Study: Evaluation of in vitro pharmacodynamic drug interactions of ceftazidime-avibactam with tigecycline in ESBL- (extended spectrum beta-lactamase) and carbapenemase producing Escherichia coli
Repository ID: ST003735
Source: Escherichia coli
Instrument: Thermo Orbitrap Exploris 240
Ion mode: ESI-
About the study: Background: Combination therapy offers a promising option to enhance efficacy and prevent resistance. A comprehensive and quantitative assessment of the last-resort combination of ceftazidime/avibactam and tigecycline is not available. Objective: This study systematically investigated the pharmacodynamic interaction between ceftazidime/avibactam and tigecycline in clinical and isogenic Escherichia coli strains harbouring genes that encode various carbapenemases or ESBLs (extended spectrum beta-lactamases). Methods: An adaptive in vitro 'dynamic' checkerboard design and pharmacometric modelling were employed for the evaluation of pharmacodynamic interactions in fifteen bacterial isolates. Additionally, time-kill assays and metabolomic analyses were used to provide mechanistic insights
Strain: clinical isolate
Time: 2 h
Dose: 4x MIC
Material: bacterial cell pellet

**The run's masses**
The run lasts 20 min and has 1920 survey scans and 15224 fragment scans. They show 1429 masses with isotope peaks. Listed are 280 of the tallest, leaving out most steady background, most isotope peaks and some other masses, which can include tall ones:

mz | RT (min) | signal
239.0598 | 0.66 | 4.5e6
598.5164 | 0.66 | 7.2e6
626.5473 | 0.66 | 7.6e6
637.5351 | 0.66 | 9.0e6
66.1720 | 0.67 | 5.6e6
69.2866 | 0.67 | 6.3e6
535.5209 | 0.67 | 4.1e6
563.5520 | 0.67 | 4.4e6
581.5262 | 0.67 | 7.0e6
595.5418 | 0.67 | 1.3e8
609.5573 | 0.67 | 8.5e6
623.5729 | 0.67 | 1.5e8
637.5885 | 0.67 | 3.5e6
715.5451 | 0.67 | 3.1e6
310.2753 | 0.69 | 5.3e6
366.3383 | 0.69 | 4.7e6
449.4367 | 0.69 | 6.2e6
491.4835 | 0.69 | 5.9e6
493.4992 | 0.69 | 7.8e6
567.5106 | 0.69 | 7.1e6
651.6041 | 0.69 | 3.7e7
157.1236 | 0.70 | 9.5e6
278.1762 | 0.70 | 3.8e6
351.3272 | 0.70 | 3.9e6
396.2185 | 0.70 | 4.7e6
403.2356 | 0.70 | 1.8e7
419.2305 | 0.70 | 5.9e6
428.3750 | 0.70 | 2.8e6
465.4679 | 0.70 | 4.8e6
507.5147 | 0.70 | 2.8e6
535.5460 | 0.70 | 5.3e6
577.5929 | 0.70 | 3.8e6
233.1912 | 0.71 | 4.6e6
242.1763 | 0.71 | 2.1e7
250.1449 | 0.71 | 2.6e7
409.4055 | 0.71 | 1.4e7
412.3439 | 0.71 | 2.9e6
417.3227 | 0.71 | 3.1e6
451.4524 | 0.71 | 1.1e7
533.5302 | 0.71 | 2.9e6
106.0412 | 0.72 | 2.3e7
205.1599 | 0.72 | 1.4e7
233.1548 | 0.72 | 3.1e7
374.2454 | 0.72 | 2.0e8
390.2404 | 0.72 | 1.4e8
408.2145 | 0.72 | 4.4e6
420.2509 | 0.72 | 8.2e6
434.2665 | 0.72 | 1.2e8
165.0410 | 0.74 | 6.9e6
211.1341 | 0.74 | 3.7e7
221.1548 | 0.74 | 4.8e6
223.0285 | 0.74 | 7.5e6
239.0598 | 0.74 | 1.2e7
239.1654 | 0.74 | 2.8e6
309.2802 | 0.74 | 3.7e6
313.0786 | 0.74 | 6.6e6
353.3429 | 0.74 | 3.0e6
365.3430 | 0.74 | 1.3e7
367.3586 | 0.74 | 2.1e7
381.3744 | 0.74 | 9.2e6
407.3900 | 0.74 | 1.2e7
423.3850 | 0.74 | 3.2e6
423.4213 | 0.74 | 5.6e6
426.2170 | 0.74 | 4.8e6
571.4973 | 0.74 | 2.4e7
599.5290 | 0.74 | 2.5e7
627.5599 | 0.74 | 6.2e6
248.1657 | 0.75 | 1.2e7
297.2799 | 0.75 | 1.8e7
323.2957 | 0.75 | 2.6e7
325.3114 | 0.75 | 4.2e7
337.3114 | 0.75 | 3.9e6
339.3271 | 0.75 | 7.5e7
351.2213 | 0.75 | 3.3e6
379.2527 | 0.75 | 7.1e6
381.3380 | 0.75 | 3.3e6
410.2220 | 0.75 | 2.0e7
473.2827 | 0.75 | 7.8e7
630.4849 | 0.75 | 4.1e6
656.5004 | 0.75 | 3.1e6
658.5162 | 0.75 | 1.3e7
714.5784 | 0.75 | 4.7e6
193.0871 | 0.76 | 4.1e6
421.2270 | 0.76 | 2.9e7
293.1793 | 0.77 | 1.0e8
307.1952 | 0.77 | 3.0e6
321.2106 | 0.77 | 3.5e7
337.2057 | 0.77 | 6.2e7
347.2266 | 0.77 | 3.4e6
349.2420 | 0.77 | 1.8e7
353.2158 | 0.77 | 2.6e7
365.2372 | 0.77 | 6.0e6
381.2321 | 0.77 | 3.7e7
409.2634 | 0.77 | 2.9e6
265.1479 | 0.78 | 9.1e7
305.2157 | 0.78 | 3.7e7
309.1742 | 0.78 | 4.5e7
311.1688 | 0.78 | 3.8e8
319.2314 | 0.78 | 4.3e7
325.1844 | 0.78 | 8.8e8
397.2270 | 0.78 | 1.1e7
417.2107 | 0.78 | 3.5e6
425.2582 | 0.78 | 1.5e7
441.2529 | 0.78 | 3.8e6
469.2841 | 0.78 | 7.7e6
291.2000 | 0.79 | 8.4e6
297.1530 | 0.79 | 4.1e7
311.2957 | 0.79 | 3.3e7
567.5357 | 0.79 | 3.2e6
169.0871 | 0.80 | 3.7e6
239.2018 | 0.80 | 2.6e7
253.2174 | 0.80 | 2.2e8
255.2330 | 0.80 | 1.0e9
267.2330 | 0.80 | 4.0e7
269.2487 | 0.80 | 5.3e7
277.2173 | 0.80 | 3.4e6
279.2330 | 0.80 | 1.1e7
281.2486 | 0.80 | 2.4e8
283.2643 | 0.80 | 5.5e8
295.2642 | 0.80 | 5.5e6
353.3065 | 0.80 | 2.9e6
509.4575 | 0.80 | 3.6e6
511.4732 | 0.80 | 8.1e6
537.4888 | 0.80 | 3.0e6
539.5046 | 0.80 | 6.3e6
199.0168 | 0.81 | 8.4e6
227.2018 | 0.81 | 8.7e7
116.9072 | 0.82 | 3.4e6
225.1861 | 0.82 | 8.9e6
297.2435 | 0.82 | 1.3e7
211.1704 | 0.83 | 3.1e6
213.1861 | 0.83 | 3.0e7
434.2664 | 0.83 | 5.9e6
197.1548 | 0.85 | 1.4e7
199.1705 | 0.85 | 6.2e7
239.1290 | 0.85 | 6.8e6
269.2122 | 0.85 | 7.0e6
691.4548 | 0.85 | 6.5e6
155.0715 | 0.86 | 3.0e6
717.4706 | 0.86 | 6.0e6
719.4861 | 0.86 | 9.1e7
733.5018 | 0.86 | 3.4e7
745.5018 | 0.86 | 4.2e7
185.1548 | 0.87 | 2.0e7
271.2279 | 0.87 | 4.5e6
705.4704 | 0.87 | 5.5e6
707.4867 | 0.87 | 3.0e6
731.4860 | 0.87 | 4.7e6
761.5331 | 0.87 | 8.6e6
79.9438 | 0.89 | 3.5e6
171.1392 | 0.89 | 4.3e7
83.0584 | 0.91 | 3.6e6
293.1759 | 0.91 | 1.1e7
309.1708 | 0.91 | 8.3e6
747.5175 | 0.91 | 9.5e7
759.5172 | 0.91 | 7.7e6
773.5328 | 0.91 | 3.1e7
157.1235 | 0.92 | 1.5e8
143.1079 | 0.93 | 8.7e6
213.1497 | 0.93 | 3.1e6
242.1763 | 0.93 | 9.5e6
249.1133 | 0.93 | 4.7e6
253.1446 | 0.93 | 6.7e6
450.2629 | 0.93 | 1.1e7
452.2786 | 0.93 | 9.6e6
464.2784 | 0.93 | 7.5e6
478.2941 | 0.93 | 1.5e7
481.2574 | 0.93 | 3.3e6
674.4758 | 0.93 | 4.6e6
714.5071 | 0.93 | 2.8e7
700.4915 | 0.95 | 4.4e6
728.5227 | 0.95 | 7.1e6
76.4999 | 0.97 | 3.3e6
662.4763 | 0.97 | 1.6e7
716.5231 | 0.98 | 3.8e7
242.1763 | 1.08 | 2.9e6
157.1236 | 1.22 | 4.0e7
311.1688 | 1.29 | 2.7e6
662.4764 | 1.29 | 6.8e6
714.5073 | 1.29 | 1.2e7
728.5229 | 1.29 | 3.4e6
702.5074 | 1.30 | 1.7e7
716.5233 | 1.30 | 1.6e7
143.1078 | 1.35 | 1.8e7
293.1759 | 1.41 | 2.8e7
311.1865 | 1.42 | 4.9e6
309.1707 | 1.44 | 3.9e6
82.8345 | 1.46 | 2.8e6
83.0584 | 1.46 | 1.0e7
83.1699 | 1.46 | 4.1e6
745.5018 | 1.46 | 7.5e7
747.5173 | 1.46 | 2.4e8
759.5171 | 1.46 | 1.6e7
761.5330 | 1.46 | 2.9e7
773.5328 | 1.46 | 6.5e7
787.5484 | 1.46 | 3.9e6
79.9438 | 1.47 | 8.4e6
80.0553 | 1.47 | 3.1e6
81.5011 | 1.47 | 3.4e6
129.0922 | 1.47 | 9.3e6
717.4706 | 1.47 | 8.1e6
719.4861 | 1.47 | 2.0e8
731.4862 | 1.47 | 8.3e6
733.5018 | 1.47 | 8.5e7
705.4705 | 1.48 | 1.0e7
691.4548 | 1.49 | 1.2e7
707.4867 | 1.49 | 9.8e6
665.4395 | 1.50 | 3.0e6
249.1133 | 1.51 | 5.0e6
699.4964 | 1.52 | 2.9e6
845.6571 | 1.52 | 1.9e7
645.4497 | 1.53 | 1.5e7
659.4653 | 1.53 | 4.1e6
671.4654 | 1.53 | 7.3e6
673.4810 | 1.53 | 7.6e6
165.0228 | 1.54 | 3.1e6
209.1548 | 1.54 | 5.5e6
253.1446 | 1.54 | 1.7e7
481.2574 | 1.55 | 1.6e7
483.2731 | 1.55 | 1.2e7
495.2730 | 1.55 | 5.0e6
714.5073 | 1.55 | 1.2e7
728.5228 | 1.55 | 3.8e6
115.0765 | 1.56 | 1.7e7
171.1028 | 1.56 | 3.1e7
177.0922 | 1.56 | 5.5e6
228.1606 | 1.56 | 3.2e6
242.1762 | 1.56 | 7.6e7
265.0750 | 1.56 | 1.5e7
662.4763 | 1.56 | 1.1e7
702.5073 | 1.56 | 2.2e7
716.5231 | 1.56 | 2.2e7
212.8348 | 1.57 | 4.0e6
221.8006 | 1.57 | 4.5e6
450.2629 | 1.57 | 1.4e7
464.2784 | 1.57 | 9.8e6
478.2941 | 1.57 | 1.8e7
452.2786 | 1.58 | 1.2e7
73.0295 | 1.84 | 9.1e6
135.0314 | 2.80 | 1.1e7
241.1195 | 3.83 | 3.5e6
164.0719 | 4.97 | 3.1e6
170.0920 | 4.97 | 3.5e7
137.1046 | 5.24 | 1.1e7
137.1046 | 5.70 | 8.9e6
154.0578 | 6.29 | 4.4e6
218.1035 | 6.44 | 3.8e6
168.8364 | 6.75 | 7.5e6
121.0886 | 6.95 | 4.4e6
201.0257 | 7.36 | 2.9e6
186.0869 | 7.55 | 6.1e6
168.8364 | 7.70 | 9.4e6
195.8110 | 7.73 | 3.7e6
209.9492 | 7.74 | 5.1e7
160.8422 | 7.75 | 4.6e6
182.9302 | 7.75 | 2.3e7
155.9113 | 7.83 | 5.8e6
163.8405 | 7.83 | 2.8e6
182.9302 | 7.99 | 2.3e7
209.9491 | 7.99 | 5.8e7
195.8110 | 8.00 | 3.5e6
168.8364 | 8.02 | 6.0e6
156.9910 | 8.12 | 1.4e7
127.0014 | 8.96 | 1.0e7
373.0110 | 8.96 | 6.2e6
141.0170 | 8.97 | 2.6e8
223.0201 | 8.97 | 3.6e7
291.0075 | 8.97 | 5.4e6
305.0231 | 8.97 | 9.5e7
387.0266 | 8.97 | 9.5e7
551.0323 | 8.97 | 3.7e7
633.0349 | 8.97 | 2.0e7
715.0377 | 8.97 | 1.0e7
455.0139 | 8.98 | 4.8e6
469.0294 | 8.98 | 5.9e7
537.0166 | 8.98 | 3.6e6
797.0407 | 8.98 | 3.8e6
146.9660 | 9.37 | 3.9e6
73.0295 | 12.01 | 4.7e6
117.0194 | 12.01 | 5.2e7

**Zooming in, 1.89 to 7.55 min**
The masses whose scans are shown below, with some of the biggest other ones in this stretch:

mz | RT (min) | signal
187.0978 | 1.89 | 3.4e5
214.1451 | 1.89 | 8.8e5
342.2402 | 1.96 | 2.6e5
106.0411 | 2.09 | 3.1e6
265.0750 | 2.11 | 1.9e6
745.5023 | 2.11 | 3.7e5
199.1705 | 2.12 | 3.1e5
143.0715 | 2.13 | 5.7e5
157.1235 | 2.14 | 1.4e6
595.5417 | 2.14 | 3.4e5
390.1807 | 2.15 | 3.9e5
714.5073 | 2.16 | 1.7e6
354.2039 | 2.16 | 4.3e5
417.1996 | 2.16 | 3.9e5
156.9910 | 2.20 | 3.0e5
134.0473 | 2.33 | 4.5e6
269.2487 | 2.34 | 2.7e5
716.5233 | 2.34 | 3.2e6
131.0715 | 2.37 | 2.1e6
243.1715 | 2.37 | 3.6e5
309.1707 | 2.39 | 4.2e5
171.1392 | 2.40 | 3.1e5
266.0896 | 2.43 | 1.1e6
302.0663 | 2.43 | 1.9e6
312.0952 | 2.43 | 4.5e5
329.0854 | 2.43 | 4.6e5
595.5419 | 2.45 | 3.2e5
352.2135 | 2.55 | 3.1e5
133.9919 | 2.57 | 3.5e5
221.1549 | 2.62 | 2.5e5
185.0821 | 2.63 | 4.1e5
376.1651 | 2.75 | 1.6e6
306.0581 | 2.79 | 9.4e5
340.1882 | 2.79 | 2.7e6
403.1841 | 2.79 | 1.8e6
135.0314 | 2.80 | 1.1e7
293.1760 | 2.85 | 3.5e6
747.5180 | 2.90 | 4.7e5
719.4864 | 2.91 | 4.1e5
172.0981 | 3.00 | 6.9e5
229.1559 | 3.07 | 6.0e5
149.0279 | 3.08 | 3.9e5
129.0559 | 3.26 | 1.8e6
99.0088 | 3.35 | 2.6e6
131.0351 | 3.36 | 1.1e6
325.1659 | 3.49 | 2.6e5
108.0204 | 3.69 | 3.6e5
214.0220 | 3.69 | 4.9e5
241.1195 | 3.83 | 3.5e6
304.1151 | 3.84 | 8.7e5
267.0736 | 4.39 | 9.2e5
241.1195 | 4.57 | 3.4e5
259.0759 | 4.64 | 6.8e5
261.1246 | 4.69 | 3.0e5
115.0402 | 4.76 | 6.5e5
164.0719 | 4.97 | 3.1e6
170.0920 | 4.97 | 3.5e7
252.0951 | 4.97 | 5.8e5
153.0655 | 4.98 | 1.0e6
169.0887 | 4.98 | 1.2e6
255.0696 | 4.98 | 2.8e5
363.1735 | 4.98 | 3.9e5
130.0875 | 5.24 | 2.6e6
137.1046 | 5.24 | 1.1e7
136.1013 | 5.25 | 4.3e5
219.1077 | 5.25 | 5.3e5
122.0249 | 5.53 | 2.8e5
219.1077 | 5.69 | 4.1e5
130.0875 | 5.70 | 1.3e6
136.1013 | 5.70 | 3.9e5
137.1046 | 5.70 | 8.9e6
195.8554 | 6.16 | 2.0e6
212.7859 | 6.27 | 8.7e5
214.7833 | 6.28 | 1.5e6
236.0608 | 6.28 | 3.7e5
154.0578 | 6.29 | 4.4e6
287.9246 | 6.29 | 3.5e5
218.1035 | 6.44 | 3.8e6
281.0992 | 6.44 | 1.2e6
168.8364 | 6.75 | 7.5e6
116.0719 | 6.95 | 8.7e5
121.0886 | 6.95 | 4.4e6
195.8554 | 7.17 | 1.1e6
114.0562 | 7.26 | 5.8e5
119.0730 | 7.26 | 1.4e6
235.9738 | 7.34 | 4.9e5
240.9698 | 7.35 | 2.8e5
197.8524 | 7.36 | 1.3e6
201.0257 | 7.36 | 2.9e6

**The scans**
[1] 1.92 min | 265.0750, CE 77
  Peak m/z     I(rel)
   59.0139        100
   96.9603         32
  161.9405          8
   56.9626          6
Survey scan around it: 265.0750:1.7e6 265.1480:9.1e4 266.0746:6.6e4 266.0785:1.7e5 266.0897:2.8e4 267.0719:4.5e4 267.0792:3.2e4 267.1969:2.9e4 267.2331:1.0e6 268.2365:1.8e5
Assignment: C10H17O6S-; most likely C10H18O6S as [M-H]-. No structure assigned.
Annotated peaks:
96.9603 HO4S-
59.0139 C2H3O2-

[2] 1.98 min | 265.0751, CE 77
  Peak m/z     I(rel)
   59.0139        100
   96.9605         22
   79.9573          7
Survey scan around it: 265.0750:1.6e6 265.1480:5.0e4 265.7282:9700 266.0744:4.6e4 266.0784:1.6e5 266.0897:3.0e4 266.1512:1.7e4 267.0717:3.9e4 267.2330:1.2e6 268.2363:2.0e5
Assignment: C10H17O6S-; most likely C10H18O6S as [M-H]-. No structure assigned. This scan alone may not settle the call.
Annotated peaks:
96.9605 HO4S-
59.0139 C2H3O2-

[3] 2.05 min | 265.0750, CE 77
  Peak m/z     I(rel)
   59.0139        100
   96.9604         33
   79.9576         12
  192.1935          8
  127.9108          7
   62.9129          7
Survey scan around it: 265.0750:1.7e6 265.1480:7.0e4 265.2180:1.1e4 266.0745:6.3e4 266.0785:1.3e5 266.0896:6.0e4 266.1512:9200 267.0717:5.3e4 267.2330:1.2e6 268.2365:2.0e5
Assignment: C10H17O6S-; most likely C10H18O6S as [M-H]-. No structure assigned. This scan alone may not settle the call.
Annotated peaks:
96.9604 HO4S-
59.0139 C2H3O2-

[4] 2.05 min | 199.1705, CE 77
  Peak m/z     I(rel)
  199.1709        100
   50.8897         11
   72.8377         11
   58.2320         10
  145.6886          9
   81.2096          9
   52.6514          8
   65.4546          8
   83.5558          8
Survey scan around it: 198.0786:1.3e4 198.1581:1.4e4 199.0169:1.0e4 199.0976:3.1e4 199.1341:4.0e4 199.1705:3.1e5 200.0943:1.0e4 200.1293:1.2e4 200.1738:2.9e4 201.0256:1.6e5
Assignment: Ion formula C12H23O2-; adduct and structure open. This scan alone may not settle the call.

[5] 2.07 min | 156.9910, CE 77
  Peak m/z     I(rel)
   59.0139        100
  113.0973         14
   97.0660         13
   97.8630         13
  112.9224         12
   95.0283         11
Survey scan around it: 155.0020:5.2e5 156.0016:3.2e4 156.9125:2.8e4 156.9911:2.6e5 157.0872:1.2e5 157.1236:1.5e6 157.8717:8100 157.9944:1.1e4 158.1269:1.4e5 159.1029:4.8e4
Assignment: Losses from the precursor: H3PO4 to 59.0139. The spectrum may be mixed.

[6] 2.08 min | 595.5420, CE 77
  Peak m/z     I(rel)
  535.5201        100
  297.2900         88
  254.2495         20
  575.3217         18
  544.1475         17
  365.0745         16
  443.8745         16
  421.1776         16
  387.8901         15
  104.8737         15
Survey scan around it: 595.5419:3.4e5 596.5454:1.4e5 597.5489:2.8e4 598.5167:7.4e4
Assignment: Ion formula C36H71N2O4-; adduct and structure open. This scan alone may not settle the call.
Annotated peaks:
535.5201 C34H67N2O2-
297.2900 C18H37N2O-
254.2495 C16H32NO-

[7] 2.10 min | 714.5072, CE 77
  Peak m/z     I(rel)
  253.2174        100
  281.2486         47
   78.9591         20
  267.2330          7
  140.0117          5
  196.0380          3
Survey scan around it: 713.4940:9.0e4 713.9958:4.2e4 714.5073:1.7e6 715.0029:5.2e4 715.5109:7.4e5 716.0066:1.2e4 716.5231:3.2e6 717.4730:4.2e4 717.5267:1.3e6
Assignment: phosphatidylethanolamine; PE 16:1_18:1; C39H74NO8P; [M-H]-. Chain lengths come from the fragments; sn-positions and double-bond positions are open.
Annotated peaks:
281.2486 C18H33O2-
267.2330 C17H31O2-
253.2174 C16H29O2-
140.0117 C2H7NO4P-
78.9591 O3P-

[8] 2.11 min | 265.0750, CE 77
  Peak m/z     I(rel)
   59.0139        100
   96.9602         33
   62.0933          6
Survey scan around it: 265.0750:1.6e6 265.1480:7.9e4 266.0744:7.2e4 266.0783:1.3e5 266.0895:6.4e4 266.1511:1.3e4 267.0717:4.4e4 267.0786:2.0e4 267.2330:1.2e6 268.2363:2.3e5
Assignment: C10H17O6S-; most likely C10H18O6S as [M-H]-. No structure assigned.
Annotated peaks:
96.9602 HO4S-
59.0139 C2H3O2-

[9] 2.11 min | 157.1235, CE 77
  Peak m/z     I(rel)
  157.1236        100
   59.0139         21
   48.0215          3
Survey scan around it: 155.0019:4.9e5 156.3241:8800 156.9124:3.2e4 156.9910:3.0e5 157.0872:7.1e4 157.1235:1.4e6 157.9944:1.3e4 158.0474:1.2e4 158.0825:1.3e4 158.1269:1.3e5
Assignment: C9H17O2-; most likely C9H18O2 as [M-H]-. No structure assigned. This scan alone may not settle the call.
Annotated peaks:
157.1236 precursor
59.0139 C2H3O2-
Chance of each structure for C9H18O2 [M-H]-:
Heptyl acetate, CCCCCCCOC(C)=O: 31%
other: 69%

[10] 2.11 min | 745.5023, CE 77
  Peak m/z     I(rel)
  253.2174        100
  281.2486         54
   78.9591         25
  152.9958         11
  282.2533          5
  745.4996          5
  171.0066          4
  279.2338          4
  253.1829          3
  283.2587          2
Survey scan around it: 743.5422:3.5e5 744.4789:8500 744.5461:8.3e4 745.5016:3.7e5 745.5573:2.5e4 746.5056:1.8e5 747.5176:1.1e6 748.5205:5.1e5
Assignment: Level 3: PG 16:1_18:1 | C40H75O10P | [M-H]-.
Annotated peaks:
745.4996 precursor
281.2486 C18H33O2-
279.2338 C18H31O2-
253.2174 C16H29O2-
171.0066 C3H8O6P-
152.9958 C3H6O5P-
78.9591 O3P-

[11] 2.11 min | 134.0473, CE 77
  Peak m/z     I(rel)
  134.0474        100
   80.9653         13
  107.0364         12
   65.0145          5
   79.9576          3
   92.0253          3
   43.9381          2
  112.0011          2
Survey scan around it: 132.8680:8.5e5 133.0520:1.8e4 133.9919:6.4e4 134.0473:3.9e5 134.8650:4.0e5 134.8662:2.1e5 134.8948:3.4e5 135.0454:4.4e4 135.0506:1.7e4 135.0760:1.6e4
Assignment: Ion formula C5H4N5-; adduct and structure open.

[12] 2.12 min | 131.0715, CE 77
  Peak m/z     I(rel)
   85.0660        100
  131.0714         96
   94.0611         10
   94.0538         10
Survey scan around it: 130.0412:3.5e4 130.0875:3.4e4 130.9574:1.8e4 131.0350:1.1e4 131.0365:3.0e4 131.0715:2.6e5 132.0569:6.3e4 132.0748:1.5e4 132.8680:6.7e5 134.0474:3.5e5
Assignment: Ion formula C6H11O3-; adduct and structure open.
Annotated peaks:
131.0714 precursor
85.0660 C5H9O-

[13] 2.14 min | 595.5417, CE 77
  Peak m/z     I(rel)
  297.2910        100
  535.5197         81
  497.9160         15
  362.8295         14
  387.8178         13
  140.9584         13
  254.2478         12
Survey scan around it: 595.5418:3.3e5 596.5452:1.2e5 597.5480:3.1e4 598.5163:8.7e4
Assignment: C36H71N2O4-; most likely C34H68N2O2 as [M+CH3COO]-. No structure assigned. Class: Fatty Acyls.
Annotated peaks:
535.5197 C34H67N2O2-
297.2910 C18H37N2O-
Chance of each structure for C34H68N2O2 [M+CH3COO]-:
N-[2-(hexadecanoylamino)ethyl]hexadecanamide, CCCCCCCCCCCCCCCC(=O)NCCNC(=O)CCCCCCCCCCCCCCC: 50%
N-[4-(tetradecanoylamino)butyl]hexadecanamide, CCCCCCCCCCCCCCCC(=O)NCCCCNC(=O)CCCCCCCCCCCCC: 5%
other: 45%

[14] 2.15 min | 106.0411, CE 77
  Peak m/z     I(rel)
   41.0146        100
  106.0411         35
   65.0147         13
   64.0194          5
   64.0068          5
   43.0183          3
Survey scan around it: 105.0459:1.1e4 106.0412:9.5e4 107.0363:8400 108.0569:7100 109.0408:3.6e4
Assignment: Ion formula C5H4N3-; adduct and structure open. Possibly formed in the source.
Annotated peaks:
106.0411 precursor
65.0147 C3HN2-
64.0194 C4H2N-

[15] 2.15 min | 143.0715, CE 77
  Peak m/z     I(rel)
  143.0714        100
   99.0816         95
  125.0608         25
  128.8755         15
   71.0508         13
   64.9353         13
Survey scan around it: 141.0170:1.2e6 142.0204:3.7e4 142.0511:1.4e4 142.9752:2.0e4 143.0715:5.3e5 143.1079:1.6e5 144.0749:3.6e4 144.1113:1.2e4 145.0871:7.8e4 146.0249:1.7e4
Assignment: C7H11O3-; most likely C7H12O3 as [M-H]-. No structure assigned.
Annotated peaks:
143.0714 precursor
125.0608 C7H9O2-
99.0816 C6H11O-
71.0508 C4H7O-
Chance of each structure for C7H12O3 [M-H]-:
7-oxoheptanoic acid, O=CCCCCCC(=O)O: 37%
5-Acetylvaleric Acid, CC(=O)CCCCC(=O)O: 13%
3-formyl-4-methylpentanoic acid, CC(C)C(C=O)CC(=O)O: 7%
other: 43%

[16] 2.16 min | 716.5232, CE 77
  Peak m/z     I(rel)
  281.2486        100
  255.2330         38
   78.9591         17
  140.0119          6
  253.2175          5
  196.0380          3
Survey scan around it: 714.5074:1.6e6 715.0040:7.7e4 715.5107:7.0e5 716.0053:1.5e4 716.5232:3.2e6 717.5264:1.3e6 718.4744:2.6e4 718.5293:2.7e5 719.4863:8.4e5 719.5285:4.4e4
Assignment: Lipid: PE 16:0_18:1 (C39H76NO8P, [M-H]-).
Annotated peaks:
281.2486 C18H33O2-
255.2330 C16H31O2-
253.2175 C16H29O2-
140.0119 C2H7NO4P-
78.9591 O3P-

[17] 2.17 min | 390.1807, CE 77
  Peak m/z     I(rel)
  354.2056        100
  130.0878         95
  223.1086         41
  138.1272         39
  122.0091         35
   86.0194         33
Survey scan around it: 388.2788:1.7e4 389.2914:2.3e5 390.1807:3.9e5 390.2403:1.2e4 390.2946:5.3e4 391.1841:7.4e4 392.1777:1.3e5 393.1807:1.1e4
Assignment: C17H29ClN3O5-; most likely C17H29N3O5 as [M+Cl]-. No structure assigned.

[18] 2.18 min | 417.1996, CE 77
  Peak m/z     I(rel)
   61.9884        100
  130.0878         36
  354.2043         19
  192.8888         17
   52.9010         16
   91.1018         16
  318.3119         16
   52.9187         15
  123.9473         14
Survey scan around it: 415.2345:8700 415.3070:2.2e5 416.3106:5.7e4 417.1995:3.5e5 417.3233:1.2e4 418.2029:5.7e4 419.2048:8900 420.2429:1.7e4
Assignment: Elutes with scan 17, and the two masses fit one molecule, C17H29N3O5, as [M+Cl]- there and [M+NO3]- here. From this scan alone: Ranked ion formulas (unconfirmed): C17H29N4O8- 0.10.

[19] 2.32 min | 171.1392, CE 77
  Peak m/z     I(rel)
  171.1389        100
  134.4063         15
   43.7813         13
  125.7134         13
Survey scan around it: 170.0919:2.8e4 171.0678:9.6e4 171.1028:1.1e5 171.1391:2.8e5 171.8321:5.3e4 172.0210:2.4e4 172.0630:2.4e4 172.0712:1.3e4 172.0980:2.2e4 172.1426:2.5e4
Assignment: Ion formula probably C10H19O2-. This scan alone may not settle the call.

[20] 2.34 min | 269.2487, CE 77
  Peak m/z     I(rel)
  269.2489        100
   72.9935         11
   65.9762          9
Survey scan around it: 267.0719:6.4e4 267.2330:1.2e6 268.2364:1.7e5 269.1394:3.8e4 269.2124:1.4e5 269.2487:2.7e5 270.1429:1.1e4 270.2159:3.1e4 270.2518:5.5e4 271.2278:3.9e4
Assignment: Ion formula C17H33O2-; adduct and structure open. Possibly formed in the source.

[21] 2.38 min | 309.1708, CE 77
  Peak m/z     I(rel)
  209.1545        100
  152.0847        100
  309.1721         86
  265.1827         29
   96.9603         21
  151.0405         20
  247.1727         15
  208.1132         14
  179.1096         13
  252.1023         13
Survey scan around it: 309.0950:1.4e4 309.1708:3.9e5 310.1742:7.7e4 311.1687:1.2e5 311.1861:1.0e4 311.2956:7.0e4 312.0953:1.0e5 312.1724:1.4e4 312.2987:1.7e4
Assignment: Ion formula probably C17H25O5-. This scan alone may not settle the call.
Annotated peaks:
309.1721 precursor
209.1545 C13H21O2-
152.0847 C9H12O2-•
151.0405 C8H7O3-

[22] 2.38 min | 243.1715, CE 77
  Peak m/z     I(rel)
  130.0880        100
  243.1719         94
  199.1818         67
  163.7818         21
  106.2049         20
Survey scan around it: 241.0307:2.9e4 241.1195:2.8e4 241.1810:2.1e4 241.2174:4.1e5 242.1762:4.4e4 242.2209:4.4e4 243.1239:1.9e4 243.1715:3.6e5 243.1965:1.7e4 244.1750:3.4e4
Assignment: C12H23N2O3-; most likely C12H24N2O3 as [M-H]-. No structure assigned. Class: Carboxylic acids and derivatives.
Annotated peaks:
243.1719 precursor
199.1818 C11H23N2O-
130.0880 C6H12NO2-

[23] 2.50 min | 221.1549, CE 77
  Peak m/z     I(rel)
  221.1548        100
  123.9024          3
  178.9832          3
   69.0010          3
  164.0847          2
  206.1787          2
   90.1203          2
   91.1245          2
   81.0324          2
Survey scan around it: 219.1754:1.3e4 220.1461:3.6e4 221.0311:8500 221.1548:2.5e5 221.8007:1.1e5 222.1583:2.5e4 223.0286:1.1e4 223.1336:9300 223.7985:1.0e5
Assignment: Ion formula C14H21O2-; adduct and structure open. Possibly formed in the source.

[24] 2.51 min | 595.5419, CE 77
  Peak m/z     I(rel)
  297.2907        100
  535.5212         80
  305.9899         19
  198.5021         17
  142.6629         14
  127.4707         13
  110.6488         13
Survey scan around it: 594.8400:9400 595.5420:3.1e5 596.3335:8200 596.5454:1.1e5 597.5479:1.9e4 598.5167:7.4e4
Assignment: Ion formula C36H71N2O4-; adduct and structure open.
Annotated peaks:
535.5212 C34H67N2O2-
297.2907 C18H37N2O-

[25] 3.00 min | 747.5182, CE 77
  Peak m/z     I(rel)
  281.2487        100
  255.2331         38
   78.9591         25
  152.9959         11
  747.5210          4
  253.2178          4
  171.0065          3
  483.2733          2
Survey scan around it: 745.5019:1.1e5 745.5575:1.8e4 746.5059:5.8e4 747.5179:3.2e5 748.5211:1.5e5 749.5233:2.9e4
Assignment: [M-H]- of PG 16:0_18:1, C40H77O10P (rule-based lipid annotation). Double-bond positions are not determined.
Annotated peaks:
747.5210 precursor
281.2487 C18H33O2-
255.2331 C16H31O2-
152.9959 C3H6O5P-
78.9591 O3P-

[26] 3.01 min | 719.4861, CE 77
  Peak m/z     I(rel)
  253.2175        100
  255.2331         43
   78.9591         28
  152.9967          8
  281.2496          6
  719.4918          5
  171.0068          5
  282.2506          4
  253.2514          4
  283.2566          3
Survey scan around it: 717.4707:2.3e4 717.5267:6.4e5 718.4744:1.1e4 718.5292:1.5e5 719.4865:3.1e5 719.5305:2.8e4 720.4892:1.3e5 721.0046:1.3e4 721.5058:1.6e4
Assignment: The fragments point to phosphatidylglycerol (or its isomer BMP): PG 16:0_16:1, C38H73O10P, [M-H]-. Double-bond positions are not determined.
Annotated peaks:
719.4918 precursor
281.2496 C18H33O2-
255.2331 C16H31O2-
253.2175 C16H29O2-
171.0068 C3H8O6P-
152.9967 C3H6O5P-
78.9591 O3P-

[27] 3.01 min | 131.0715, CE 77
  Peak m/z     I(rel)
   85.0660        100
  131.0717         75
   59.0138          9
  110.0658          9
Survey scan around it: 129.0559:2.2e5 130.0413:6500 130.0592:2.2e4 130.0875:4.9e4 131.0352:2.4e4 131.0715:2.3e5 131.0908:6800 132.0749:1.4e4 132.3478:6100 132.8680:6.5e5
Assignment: Ion formula C6H11O3-; adduct and structure open.
Annotated peaks:
131.0717 precursor
85.0660 C5H9O-
59.0138 C2H3O2-

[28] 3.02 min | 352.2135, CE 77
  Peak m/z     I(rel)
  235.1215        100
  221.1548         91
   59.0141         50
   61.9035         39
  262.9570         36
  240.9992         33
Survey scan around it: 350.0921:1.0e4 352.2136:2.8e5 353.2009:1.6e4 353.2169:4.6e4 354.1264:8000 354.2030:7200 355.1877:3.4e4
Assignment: Ion formula probably C19H30NO5-. This scan alone may not settle the call.
Annotated peaks:
235.1215 C13H17NO3-•
221.1548 C14H21O2-
59.0141 C2H3O2-

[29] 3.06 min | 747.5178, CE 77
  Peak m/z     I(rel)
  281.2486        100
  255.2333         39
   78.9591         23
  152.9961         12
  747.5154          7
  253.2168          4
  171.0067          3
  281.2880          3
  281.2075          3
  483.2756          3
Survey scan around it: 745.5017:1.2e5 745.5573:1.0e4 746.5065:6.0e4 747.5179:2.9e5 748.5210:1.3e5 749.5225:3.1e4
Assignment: The fragments point to phosphatidylglycerol (or its isomer BMP): PG 16:0_18:1, C40H77O10P, [M-H]-. Chain lengths come from the fragments; sn-positions and double-bond positions are open.
Annotated peaks:
747.5154 precursor
281.2486 C18H33O2-
255.2333 C16H31O2-
152.9961 C3H6O5P-
78.9591 O3P-

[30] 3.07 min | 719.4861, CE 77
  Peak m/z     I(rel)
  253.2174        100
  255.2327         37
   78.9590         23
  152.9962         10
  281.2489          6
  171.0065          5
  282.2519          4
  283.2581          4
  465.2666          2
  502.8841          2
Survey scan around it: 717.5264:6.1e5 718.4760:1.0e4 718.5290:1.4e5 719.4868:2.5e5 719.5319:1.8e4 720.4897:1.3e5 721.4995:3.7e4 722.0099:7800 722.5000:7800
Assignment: phosphatidylglycerol (or its isomer BMP); PG 16:0_16:1; C38H73O10P; [M-H]-.
Annotated peaks:
281.2489 C18H33O2-
255.2327 C16H31O2-
253.2174 C16H29O2-
171.0065 C3H8O6P-
152.9962 C3H6O5P-
78.9590 O3P-

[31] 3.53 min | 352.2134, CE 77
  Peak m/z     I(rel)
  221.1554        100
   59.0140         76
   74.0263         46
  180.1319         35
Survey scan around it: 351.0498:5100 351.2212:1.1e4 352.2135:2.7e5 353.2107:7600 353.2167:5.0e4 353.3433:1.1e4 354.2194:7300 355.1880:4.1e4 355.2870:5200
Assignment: Ion formula probably C19H30NO5-.
Annotated peaks:
221.1554 C14H21O2-
59.0140 C2H3O2-
Chance of each structure for C18H29NO3 [M+HCOO]-:
Fawcettiine (beta-Lofoline), CC(=O)OC1CC2C(O)C(C)CC34C1CCCN3CCCC24: 10%
other: 90%

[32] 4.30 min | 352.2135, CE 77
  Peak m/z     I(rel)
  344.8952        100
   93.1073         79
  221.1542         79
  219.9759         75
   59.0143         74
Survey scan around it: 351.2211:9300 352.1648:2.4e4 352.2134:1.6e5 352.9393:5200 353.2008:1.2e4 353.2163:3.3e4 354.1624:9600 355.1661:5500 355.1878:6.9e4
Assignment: Ion formula probably C19H30NO5-. Much of the strong signal is not assigned to this ion.

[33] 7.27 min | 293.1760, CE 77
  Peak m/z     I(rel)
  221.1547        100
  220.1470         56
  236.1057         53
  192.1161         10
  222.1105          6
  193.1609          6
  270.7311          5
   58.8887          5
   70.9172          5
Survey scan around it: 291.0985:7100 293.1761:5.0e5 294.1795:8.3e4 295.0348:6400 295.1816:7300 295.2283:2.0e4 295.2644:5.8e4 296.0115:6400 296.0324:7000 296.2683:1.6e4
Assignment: The ion is best explained as C17H25O4-.
Annotated peaks:
236.1057 C13H16O4-•
221.1547 C14H21O2-
220.1470 C14H20O2-•

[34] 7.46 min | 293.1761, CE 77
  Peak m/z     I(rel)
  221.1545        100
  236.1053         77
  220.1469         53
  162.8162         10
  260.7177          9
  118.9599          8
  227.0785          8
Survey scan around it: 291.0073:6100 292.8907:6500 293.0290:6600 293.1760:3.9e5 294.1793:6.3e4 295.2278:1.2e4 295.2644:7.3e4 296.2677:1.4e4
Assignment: Ranked ion formulas (unconfirmed): C17H25O4- 0.87.

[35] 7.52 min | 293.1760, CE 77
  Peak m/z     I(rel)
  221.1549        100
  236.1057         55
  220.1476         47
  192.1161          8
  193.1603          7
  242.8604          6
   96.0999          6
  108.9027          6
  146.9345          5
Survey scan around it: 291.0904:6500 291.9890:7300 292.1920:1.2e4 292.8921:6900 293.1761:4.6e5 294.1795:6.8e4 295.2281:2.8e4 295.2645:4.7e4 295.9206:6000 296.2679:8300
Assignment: Formula only (level 4): ion C17H25O4-; adduct uncertain.
Annotated peaks:
236.1057 C13H16O4-•
221.1549 C14H21O2-
220.1476 C14H20O2-•
193.1603 C13H21O-

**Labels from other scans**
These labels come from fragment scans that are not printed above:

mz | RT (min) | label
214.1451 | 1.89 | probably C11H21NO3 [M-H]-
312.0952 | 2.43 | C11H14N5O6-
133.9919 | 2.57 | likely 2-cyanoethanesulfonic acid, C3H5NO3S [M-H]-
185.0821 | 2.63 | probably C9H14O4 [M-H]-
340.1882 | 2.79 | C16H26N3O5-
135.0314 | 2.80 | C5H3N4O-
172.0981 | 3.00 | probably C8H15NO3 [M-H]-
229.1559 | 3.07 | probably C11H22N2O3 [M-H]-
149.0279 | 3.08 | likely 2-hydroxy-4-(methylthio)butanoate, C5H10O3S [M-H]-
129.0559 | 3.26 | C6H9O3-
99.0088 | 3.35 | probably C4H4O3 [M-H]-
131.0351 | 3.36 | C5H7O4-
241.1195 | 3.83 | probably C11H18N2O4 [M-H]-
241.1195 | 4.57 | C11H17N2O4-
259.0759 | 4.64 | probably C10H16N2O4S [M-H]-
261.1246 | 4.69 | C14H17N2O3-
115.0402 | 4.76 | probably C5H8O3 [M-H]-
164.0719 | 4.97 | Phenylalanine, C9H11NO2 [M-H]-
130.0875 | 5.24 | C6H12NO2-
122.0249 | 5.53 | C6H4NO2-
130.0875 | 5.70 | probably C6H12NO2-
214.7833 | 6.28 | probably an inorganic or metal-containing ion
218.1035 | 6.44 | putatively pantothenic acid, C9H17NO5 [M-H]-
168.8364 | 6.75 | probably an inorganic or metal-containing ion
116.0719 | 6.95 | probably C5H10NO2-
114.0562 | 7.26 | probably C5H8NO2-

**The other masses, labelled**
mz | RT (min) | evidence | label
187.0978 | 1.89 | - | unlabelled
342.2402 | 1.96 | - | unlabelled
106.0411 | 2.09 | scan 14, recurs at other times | C5H4N3- (perhaps background, or a peak's tail)
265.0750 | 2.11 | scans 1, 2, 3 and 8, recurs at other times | probably C10H18O6S [M-H]- (perhaps background, or a peak's tail)
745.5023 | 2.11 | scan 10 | PG 16:1_18:1 or its isomer BMP, C40H75O10P [M-H]-
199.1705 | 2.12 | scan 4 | probably C12H23O2-
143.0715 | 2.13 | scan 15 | probably C7H12O3 [M-H]-
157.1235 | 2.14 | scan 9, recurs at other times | probably C9H18O2 [M-H]- (perhaps background, or a peak's tail)
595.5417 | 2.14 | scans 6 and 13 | probably C34H68N2O2 [M+CH3COO]-
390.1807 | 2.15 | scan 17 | probably C17H29N3O5 [M+Cl]-
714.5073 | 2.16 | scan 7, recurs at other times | PE 16:1_18:1, C39H74NO8P [M-H]- (perhaps background, or a peak's tail)
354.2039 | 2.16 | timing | probably [M-H]- of the molecule that gives 390.1807 (C17H29N3O5)
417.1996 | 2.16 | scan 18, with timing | probably [M+NO3]- of the molecule that gives 390.1807 (C17H29N3O5)
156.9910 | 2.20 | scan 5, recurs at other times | unlabelled (perhaps background, or a peak's tail)
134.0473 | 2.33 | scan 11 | probably C5H4N5-
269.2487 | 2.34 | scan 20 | probably C17H33O2-
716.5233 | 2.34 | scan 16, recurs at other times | PE 16:0_18:1, C39H76NO8P [M-H]- (perhaps background, or a peak's tail)
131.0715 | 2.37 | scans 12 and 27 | C6H11O3-
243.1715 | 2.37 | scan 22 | probably C12H24N2O3 [M-H]-
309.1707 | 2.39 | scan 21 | tentatively C17H25O5-
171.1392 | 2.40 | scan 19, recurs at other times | tentatively C10H19O2- (perhaps background, or a peak's tail)
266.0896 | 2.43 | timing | probably [M-H]- of the molecule that gives 312.0952 (C10H13N5O4)
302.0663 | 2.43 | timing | probably [M+Cl]- of the molecule that gives 312.0952 (C10H13N5O4)
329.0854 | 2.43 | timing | probably [M+NO3]- of the molecule that gives 312.0952 (C10H13N5O4)
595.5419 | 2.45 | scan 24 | C36H71N2O4-
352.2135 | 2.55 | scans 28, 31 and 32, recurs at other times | tentatively C19H30NO5- (perhaps background, or a peak's tail)
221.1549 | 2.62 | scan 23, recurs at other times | probably C14H21O2- (perhaps background, or a peak's tail)
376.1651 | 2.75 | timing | probably [M+Cl]- of the molecule that gives 340.1882 (C16H27N3O5)
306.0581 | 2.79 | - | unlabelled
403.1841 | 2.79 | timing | probably [M+NO3]- of the molecule that gives 340.1882 (C16H27N3O5)
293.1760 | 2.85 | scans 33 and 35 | C17H25O4-
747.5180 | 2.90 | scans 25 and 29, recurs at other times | PG 16:0_18:1 or its isomer BMP, C40H77O10P [M-H]- (perhaps background, or a peak's tail)
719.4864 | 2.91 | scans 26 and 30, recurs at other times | PG 16:0_16:1 or its isomer BMP, C38H73O10P [M-H]- (perhaps background, or a peak's tail)
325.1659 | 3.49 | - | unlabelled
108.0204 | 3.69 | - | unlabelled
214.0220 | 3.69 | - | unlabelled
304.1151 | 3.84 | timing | probably [M+NO3]- of the molecule that gives 241.1195 (C11H18N2O4)
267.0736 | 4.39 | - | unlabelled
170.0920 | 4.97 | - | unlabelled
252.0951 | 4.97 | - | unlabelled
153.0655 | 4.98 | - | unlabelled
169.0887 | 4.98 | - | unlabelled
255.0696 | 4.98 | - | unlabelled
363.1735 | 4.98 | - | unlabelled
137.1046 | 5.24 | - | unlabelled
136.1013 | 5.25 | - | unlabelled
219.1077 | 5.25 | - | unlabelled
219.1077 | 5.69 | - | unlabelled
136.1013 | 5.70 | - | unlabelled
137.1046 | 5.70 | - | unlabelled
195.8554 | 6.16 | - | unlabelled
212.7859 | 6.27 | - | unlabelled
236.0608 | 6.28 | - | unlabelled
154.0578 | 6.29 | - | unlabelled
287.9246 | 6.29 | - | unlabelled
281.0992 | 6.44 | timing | probably [M+NO3]- of the molecule that gives 218.1035 (putatively pantothenic acid)
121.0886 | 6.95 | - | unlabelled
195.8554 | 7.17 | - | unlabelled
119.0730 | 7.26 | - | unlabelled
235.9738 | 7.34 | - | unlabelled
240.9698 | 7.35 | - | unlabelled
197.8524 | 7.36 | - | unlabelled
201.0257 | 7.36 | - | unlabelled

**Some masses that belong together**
- At 2.15 min, 3 masses probably come from one molecule, C17H29N3O5: 390.1807 [M+Cl]-, 354.2039 [M-H]- and 417.1996 [M+NO3]-.
- At 2.43 min, 4 masses probably come from one molecule, C10H13N5O4: 312.0952 [M+HCOO]-, 266.0896 [M-H]-, 302.0663 [M+Cl]- and 329.0854 [M+NO3]-.
- At 2.79 min, 3 masses probably come from one molecule, C16H27N3O5: 340.1882 [M-H]-, 376.1651 [M+Cl]- and 403.1841 [M+NO3]-.
- At 3.83 min, 2 masses probably come from one molecule, C11H18N2O4: 241.1195 [M-H]- and 304.1151 [M+NO3]-.
- At 6.44 min, 2 masses probably come from one molecule, putatively pantothenic acid (C9H17NO5): 218.1035 [M-H]- and 281.0992 [M+NO3]-.